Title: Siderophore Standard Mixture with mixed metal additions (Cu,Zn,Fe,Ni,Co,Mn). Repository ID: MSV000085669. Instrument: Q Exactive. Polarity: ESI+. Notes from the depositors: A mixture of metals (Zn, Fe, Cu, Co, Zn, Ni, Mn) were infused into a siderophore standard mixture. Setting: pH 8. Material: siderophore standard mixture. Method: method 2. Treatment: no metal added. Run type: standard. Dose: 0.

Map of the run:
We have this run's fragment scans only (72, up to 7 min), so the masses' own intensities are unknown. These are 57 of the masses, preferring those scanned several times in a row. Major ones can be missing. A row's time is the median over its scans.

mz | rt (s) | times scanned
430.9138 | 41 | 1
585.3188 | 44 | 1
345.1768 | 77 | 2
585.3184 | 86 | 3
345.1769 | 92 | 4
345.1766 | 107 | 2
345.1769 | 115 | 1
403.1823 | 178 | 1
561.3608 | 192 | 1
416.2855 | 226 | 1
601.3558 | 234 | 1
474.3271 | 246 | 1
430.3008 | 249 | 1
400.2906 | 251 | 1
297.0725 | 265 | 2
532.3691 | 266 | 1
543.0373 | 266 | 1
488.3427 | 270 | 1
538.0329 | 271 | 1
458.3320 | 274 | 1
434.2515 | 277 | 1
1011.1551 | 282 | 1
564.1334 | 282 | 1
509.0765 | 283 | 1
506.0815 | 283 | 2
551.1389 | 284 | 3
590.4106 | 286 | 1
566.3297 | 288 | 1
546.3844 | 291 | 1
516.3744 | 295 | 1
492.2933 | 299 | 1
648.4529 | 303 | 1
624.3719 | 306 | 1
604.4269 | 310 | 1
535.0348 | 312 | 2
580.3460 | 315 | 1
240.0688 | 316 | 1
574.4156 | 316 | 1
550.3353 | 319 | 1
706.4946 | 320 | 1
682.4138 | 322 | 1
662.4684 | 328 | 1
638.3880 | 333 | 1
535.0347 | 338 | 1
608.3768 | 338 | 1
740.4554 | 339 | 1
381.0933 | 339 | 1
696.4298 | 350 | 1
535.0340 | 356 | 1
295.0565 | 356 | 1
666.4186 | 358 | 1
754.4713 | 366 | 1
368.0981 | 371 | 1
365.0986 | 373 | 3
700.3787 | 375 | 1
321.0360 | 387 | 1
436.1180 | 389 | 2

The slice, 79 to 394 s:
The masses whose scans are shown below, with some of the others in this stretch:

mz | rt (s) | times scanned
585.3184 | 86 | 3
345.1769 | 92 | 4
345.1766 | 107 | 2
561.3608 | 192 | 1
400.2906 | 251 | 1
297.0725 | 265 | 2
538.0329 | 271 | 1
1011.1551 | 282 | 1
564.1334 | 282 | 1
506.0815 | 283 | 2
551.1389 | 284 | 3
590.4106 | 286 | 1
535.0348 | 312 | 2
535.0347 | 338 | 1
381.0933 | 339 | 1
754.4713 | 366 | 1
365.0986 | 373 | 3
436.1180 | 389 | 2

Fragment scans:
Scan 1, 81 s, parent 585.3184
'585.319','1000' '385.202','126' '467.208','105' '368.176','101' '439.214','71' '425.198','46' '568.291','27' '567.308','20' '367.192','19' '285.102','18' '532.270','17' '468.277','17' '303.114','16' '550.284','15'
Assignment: Losses from the precursor: H2O to 567.308. No formula scored well. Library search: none.

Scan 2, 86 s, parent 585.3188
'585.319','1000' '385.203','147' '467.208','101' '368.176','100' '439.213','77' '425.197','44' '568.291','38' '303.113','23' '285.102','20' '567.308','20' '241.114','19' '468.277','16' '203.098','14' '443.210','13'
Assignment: Losses from the precursor: H2O to 567.308. No formula scored well. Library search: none.

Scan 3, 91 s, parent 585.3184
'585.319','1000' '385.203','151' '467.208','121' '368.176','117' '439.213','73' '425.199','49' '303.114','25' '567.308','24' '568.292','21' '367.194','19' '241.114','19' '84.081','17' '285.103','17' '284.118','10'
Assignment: Losses from the precursor: NH3 to 568.292, H2O to 567.308. Fragments with one fitting formula: 84.081 C5H10N+. No formula scored well. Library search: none.

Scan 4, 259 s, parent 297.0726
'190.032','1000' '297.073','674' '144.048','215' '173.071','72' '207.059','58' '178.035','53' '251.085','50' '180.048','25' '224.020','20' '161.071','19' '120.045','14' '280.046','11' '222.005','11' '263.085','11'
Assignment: [M+H]+ of C13H16N2O2S2, probably OCC1CSC(C2CSC(c3ccccc3O)=N2)N1. (p = 0.78). Class: Phenols.
Ranked candidates for C13H16N2O2S2 [M+H]+:
OCC1CSC(C2CSC(c3ccccc3O)=N2)N1 0.78
other 0.22
Assigned peaks:
144.048: C6H10NOS+
173.071: C10H9N2O+
178.035: C6H12NOS2+
190.032: C10H8NOS+
207.059: C10H11N2OS+ (loss of C3H6OS)
251.085: C12H15N2O2S+ (loss of CH2S)
297.073: precursor

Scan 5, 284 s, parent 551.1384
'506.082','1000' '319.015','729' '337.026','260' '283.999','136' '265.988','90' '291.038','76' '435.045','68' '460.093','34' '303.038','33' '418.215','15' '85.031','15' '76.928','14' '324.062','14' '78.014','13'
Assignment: Losses from the precursor: C2H7N to 506.082. Ranked ion formulas (unconfirmed): C19H28N4O13P+ 0.11. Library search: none.

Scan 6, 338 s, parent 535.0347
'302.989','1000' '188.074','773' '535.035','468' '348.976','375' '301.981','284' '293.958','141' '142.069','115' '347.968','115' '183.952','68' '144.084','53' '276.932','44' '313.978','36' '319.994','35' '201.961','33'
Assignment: Ranked ion formulas (unconfirmed): C22H16N4NaO7S2+ 0.10. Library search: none.

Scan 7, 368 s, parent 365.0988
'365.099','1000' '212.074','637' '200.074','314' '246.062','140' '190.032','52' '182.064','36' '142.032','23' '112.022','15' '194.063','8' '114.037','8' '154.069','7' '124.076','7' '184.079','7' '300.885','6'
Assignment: Tentative composition C17H21N2O3S2+. (p = 0.80).
Assigned peaks:
182.064: C9H12NOS+
190.032: C10H8NOS+
200.074: C9H14NO2S+
212.074: C10H14NO2S+
246.062: C10H16NO2S2+
365.099: precursor

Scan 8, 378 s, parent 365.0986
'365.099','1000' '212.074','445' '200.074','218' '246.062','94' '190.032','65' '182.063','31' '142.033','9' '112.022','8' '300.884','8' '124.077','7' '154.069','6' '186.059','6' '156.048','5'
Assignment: Tentative composition C17H21N2O3S2+. (p = 0.80).
Assigned peaks:
182.063: C9H12NOS+
190.032: C10H8NOS+
200.074: C9H14NO2S+
212.074: C10H14NO2S+
246.062: C10H16NO2S2+
365.099: precursor

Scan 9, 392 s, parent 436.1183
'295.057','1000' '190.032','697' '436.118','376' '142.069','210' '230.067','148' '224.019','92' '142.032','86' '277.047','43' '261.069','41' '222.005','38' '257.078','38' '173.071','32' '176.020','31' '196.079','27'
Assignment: Likely formula C20H25N3O2S3 ([M+H]+, ion C20H26N3O2S3+). (p = 0.73).
Ranked candidates for C20H25N3O2S3 [M+H]+:
C=CC1(C)CSC(CC(O)C2CSC(C3CSC(c4ccccc4O)=N3)N2)=N1 (in silico) 0.13
C=C1CSC(C(C)(C)C(O)C2CSC(C3CSC(c4ccccc4O)=N3)N2)=N1 (in silico) 0.05
other 0.82
Assigned peaks:
142.032: C6H8NOS+
142.069: C7H12NS+
190.032: C10H8NOS+
224.019: C10H10NOS2+
230.067: C10H16NOS2+
261.069: C13H13N2O2S+
277.047: C13H13N2OS2+
295.057: C13H15N2O2S2+
436.118: precursor

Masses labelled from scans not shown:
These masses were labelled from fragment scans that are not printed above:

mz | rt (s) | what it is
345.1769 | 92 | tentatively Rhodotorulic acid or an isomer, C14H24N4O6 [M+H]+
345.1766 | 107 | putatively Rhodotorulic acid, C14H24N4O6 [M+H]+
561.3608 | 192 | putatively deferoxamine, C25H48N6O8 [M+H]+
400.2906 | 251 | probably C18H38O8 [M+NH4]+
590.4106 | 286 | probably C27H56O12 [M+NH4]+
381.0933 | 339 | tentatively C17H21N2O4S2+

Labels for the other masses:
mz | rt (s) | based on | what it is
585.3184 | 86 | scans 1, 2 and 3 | not assigned
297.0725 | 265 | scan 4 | likely OCC1CSC(C2CSC(c3ccccc3O)=N2)N1, C13H16N2O2S2 [M+H]+
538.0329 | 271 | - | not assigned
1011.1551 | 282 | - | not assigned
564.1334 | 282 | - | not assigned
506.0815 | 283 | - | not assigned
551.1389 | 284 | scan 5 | not assigned
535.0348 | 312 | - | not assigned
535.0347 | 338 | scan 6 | not assigned
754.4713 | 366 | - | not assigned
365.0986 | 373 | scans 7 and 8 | tentatively C17H21N2O3S2+
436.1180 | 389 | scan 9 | probably C20H25N3O2S3 [M+H]+